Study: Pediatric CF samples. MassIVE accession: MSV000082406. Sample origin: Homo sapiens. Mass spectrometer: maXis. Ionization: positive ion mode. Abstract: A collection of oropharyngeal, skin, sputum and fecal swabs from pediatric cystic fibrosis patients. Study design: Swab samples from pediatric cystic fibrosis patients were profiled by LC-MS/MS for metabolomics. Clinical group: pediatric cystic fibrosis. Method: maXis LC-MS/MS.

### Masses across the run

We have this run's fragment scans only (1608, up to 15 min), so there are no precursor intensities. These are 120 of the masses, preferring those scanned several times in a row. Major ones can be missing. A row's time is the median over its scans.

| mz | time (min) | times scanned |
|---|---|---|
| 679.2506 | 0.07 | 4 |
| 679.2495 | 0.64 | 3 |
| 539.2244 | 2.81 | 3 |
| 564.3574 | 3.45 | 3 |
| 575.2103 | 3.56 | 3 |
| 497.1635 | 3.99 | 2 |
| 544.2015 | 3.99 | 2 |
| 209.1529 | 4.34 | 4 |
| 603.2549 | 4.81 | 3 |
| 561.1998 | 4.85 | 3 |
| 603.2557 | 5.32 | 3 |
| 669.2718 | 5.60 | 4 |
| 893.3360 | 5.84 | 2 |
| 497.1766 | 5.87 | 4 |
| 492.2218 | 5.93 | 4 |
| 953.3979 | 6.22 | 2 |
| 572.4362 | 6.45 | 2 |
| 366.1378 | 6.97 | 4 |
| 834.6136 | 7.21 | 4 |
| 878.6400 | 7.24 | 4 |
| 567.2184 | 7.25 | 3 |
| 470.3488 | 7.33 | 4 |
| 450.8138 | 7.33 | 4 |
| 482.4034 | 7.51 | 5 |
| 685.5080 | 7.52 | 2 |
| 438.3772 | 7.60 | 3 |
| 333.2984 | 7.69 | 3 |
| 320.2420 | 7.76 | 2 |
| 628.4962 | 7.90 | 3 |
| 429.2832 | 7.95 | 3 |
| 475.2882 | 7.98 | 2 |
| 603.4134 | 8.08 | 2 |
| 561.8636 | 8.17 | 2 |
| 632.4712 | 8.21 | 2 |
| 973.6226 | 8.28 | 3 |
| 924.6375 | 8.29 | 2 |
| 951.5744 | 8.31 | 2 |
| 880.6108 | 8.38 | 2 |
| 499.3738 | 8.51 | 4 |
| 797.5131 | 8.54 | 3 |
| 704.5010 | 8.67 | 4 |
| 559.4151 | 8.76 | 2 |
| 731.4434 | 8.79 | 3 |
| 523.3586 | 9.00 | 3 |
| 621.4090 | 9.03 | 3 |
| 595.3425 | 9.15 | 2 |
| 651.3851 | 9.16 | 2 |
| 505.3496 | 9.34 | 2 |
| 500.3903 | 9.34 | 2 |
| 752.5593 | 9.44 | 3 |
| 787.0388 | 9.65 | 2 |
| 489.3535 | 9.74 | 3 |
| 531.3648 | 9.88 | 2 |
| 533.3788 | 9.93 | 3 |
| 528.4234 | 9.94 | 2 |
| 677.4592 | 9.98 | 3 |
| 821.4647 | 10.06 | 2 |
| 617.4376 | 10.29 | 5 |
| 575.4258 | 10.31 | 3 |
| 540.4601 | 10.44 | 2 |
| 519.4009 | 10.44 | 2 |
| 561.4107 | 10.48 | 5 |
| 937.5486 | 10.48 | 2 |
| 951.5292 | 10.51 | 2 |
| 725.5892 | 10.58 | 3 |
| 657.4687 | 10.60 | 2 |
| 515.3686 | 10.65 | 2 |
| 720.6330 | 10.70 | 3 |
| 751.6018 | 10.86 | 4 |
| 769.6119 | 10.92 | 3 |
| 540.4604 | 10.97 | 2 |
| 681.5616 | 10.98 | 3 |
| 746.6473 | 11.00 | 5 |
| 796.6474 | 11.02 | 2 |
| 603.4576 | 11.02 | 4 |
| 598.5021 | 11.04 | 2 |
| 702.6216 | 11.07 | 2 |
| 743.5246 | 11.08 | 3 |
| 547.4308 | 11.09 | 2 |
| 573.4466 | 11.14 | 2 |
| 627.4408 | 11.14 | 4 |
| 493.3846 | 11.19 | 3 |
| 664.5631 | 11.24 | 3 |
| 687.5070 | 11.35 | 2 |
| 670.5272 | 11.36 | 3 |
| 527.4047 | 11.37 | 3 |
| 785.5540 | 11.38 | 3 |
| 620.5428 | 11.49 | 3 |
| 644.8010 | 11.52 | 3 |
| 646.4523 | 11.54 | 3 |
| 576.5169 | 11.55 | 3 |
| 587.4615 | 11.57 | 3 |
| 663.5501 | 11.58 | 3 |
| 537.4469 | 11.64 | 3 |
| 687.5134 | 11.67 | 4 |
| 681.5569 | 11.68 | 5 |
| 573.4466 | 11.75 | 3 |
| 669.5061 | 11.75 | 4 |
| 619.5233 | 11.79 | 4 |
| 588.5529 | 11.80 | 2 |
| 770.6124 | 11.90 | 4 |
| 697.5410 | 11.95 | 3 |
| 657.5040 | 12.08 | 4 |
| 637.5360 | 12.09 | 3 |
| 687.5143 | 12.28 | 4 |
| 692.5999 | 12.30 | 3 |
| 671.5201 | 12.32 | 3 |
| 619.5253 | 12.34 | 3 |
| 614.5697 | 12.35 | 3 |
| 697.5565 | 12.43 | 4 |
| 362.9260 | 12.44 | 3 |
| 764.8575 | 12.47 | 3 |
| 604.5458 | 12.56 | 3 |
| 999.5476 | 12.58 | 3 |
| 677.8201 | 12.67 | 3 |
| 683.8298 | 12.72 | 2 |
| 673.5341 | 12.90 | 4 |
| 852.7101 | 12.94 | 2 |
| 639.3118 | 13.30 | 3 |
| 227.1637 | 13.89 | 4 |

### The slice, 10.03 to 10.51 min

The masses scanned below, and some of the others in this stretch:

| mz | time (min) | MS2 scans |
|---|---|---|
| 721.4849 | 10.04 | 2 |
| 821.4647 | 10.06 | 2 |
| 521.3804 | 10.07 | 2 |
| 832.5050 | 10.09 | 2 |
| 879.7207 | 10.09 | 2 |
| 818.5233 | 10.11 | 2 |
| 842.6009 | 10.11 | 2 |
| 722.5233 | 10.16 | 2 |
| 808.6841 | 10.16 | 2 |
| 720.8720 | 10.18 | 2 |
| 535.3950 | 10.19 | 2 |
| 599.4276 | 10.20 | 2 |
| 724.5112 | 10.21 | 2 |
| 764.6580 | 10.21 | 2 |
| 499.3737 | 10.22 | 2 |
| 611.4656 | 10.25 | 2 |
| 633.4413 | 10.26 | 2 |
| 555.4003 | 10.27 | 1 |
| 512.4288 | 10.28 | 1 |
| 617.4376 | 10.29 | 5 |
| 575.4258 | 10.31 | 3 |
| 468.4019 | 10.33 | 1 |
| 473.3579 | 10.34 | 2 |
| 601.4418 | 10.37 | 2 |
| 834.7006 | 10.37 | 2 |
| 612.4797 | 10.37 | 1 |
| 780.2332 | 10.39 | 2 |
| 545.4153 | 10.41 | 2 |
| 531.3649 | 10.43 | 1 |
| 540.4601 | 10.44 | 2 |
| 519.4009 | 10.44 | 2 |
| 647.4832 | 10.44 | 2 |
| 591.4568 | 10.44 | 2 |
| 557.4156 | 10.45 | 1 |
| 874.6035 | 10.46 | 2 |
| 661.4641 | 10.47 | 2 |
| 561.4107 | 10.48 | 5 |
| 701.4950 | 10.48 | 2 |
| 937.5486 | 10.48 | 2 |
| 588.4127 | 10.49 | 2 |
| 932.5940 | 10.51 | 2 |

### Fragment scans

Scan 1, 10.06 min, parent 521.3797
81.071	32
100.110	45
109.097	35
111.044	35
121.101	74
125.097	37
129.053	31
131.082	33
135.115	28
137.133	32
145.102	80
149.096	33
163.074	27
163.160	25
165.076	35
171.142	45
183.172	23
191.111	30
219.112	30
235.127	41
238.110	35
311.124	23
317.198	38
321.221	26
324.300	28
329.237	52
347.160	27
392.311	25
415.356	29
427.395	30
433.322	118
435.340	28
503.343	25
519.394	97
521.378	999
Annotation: Fragments with one fitting formula: 149.096 C10H13O+, 137.133 C10H17+, 121.101 C9H13+, 111.044 C6H7O2+.

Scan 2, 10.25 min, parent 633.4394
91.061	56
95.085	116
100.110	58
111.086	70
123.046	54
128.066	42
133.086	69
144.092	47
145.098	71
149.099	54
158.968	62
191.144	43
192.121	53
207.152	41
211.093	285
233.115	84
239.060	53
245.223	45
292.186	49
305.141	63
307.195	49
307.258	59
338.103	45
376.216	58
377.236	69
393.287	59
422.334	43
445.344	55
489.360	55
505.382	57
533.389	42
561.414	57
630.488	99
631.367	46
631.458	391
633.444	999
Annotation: Fragments with one fitting formula: 133.086 C6H13O3+, 95.085 C7H11+.

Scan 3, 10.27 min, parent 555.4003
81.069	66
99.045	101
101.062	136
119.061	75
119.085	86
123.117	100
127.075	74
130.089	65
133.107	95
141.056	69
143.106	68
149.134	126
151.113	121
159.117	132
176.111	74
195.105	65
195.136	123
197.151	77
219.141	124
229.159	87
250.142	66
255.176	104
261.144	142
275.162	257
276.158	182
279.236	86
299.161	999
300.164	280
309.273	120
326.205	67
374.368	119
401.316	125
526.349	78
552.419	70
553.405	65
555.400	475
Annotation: Tentative composition C33H56NaO5+. Estimated probability 0.60.
Fragment ions:
- 555.400: precursor
- 299.161: C17H24NaO3+
- 275.162: C15H24NaO3+
- 261.144: C14H22NaO3+
- 229.159: C16H21O+
- 197.151: C10H22NaO2+
- 159.117: C12H15+
- 143.106: C8H15O2+
- 127.075: C7H11O2+
- 123.117: C9H15+
- 119.085: C9H11+
- 99.045: C5H7O2+
- 81.069: C6H9+

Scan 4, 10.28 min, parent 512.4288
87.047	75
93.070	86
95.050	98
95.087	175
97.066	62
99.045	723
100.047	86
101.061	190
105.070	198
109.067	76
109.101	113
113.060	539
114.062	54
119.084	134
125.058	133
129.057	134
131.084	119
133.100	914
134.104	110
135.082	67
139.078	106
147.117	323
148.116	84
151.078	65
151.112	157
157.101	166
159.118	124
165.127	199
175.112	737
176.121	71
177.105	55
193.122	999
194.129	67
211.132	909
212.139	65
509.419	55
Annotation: Tentative composition C30H58NO5+. Estimated probability 0.61.
Fragment ions:
- 211.132: C12H19O3+
- 193.122: C12H17O2+
- 175.112: C12H15O+
- 165.127: C11H17O+
- 157.101: C12H13+
- 151.112: C10H15O+
- 133.100: C10H13+
- 113.060: C6H9O2+
- 109.101: C8H13+
- 105.070: C8H9+
- 99.045: C5H7O2+
- 95.050: C6H7O+
- 93.070: C7H9+

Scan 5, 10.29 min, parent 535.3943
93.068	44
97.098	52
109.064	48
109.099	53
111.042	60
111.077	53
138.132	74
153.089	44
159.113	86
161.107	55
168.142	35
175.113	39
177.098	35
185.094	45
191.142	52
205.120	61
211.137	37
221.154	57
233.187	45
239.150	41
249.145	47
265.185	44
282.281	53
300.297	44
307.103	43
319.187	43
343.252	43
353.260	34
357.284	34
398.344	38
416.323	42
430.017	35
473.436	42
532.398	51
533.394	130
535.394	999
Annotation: Tentative composition C30H56NaO6+. This ion alone may not settle the call.

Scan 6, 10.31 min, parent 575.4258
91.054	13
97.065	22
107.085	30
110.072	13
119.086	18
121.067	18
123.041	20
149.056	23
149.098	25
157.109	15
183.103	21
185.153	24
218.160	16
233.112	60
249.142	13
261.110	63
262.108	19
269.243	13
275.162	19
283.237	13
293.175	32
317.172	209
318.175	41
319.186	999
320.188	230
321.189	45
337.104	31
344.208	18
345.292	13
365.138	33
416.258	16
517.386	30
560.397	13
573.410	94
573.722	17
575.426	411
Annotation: C33H60NaO6+; most likely C33H60O6 as [M+Na]+. No structure assigned. Estimated probability 0.90.
Fragment ions:
- 575.426: precursor
- 319.186: C17H28NaO4+
- 317.172: C17H26NaO4+

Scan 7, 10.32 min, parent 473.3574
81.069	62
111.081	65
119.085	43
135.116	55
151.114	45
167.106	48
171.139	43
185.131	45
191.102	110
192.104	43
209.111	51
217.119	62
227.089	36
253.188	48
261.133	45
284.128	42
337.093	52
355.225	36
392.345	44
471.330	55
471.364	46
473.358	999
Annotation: Tentative composition C28H50NaO4+. This ion alone may not settle the call.

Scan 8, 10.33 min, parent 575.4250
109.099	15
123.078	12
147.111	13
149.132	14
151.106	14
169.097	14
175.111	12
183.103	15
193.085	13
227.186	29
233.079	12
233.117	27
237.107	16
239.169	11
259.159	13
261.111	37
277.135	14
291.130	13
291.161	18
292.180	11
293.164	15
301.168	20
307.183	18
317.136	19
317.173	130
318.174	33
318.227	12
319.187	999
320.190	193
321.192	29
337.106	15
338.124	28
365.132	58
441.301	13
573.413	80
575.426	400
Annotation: Tentative composition C33H60NaO6+. A better scan would help confirm this. Estimated probability 0.75.
Fragment ions:
- 575.426: precursor
- 319.187: C17H28NaO4+
- 317.173: C17H26NaO4+

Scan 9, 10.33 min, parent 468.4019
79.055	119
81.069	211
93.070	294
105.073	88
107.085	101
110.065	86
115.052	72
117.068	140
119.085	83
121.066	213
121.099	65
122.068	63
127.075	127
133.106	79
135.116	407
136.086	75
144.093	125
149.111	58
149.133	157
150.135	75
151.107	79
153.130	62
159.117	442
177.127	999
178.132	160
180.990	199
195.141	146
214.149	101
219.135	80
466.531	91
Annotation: Tentative composition C28H54NO4+. A better scan would help confirm this. Estimated probability 0.80.
Fragment ions:
- 177.127: C12H17O+
- 159.117: C12H15+
- 149.133: C11H17+
- 144.093: C11H12+•
- 135.116: C10H15+
- 127.075: C7H11O2+
- 119.085: C9H11+
- 107.085: C8H11+
- 93.070: C7H9+

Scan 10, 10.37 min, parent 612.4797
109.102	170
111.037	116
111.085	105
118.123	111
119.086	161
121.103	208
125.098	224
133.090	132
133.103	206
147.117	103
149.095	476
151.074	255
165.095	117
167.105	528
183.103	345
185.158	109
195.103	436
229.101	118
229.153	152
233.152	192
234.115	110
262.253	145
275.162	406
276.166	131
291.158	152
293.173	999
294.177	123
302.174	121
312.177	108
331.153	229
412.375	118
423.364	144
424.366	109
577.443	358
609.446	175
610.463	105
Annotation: Tentative composition C35H66NO7+.

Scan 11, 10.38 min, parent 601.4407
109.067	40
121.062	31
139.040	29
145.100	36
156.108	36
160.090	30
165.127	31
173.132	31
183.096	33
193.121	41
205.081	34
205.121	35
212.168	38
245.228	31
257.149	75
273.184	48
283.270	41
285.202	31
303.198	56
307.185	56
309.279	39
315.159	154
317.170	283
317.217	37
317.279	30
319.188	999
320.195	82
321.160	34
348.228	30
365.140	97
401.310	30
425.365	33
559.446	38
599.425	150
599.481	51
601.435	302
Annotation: Tentative composition C37H61O6+. A better scan would help confirm this.

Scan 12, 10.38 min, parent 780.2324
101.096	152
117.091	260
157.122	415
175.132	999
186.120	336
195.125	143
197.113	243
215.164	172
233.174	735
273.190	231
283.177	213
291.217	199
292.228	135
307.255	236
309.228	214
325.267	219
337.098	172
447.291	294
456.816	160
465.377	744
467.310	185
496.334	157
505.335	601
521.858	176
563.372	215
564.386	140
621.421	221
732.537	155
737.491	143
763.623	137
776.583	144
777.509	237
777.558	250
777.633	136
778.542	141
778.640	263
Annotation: Fragments with one fitting formula: 157.122 C9H17O2+, 117.091 C6H13O2+, 101.096 C6H13O+.

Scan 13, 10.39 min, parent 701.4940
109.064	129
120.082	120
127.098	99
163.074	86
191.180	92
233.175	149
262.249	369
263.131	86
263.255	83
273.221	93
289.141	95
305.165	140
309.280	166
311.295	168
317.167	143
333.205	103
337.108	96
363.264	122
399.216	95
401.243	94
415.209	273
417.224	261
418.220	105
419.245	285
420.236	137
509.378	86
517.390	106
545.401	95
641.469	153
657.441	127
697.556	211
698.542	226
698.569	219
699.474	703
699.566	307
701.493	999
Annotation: No confident match or formula.

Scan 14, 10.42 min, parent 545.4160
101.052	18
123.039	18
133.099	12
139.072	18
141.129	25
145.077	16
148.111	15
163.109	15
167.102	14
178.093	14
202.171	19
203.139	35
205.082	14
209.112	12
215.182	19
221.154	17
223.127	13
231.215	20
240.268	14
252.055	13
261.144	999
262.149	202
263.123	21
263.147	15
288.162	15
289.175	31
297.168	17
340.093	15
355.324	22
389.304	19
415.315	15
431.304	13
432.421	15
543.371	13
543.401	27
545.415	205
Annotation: Tentative composition C32H58NaO5+. A better scan would help confirm this.

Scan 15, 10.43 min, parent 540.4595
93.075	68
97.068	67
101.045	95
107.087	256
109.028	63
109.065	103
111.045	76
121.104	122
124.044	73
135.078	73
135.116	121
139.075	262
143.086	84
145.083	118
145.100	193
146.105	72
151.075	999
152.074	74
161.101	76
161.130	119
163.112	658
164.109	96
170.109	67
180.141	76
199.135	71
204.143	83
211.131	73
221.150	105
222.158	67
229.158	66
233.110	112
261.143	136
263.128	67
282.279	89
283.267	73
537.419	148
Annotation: Tentative composition C32H62NO5+. Estimated probability 0.61.
Fragment ions:
- 282.279: C18H36NO+
- 229.158: C16H21O+
- 211.131: C12H19O3+
- 163.112: C11H15O+
- 151.075: C9H11O2+
- 139.075: C8H11O2+
- 135.116: C10H15+
- 109.065: C7H9O+
- 109.028: C6H5O2+

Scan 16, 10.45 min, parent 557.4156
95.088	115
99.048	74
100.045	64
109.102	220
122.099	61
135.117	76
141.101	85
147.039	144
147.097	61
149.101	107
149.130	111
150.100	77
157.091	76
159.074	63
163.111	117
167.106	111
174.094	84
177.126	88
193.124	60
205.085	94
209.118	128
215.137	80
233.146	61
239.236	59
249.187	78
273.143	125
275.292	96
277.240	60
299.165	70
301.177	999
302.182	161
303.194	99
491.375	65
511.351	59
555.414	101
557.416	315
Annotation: Tentative composition C33H58NaO5+. Estimated probability 0.60.
Fragment ions:
- 303.194: C19H27O3+
- 301.177: C17H26NaO3+
- 239.236: C16H31O+
- 209.118: C12H17O3+
- 205.085: C12H13O3+
- 167.106: C10H15O2+
- 163.111: C11H15O+
- 135.117: C10H15+

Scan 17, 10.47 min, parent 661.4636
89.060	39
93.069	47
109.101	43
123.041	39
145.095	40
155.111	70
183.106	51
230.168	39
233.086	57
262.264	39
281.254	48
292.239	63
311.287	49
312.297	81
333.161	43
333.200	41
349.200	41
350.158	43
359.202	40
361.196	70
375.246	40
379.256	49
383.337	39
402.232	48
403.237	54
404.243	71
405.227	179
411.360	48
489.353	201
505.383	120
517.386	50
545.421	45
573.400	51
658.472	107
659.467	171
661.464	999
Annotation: Fragments with one fitting formula: 109.101 C8H13+, 93.069 C7H9+, 89.060 C4H9O2+.

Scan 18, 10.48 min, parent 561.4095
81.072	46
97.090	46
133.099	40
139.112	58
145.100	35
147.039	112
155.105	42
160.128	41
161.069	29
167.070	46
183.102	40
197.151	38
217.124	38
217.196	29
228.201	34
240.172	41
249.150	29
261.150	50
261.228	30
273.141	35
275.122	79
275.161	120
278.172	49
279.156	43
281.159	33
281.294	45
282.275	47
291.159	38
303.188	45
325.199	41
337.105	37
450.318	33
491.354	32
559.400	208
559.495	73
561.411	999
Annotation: Tentative composition C32H58NaO6+. A better scan would help confirm this.

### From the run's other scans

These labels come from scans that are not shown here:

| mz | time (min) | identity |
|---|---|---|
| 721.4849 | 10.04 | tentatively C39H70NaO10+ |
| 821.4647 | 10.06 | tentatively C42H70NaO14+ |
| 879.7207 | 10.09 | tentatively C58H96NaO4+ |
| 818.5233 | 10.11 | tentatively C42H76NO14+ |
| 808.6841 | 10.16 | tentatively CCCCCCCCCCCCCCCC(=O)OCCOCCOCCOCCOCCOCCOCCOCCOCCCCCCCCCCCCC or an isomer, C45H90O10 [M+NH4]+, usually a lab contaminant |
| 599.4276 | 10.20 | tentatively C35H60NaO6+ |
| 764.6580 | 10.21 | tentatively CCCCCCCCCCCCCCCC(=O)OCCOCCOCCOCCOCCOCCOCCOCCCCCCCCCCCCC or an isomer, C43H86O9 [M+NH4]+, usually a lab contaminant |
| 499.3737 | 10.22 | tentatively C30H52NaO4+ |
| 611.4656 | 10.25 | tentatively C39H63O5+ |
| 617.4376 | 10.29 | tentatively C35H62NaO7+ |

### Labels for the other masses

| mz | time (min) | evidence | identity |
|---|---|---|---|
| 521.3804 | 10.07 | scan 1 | no label |
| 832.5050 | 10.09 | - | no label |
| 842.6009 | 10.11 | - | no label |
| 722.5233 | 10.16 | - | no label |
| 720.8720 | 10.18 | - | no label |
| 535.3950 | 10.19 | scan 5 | tentatively C30H56NaO6+ |
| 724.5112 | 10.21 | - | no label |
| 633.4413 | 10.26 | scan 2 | no label |
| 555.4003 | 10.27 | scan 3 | tentatively C33H56NaO5+ |
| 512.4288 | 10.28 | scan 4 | tentatively C30H58NO5+ |
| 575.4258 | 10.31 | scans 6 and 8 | probably C33H60O6 [M+Na]+ |
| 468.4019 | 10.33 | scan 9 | tentatively C28H54NO4+ |
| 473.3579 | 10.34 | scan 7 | tentatively C28H50NaO4+ |
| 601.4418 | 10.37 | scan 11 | tentatively C37H61O6+ |
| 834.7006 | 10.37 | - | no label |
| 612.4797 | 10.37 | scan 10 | tentatively C35H66NO7+ |
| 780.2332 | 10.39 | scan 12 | no label |
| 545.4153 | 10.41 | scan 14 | tentatively C32H58NaO5+ |
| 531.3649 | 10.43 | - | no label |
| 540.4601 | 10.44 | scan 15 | tentatively C32H62NO5+ |
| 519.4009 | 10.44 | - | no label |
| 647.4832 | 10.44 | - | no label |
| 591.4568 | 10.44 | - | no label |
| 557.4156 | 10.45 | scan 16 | tentatively C33H58NaO5+ |
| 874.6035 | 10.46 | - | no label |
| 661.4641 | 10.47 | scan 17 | no label |
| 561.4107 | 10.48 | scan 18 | tentatively C32H58NaO6+ |
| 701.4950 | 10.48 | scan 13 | no label |
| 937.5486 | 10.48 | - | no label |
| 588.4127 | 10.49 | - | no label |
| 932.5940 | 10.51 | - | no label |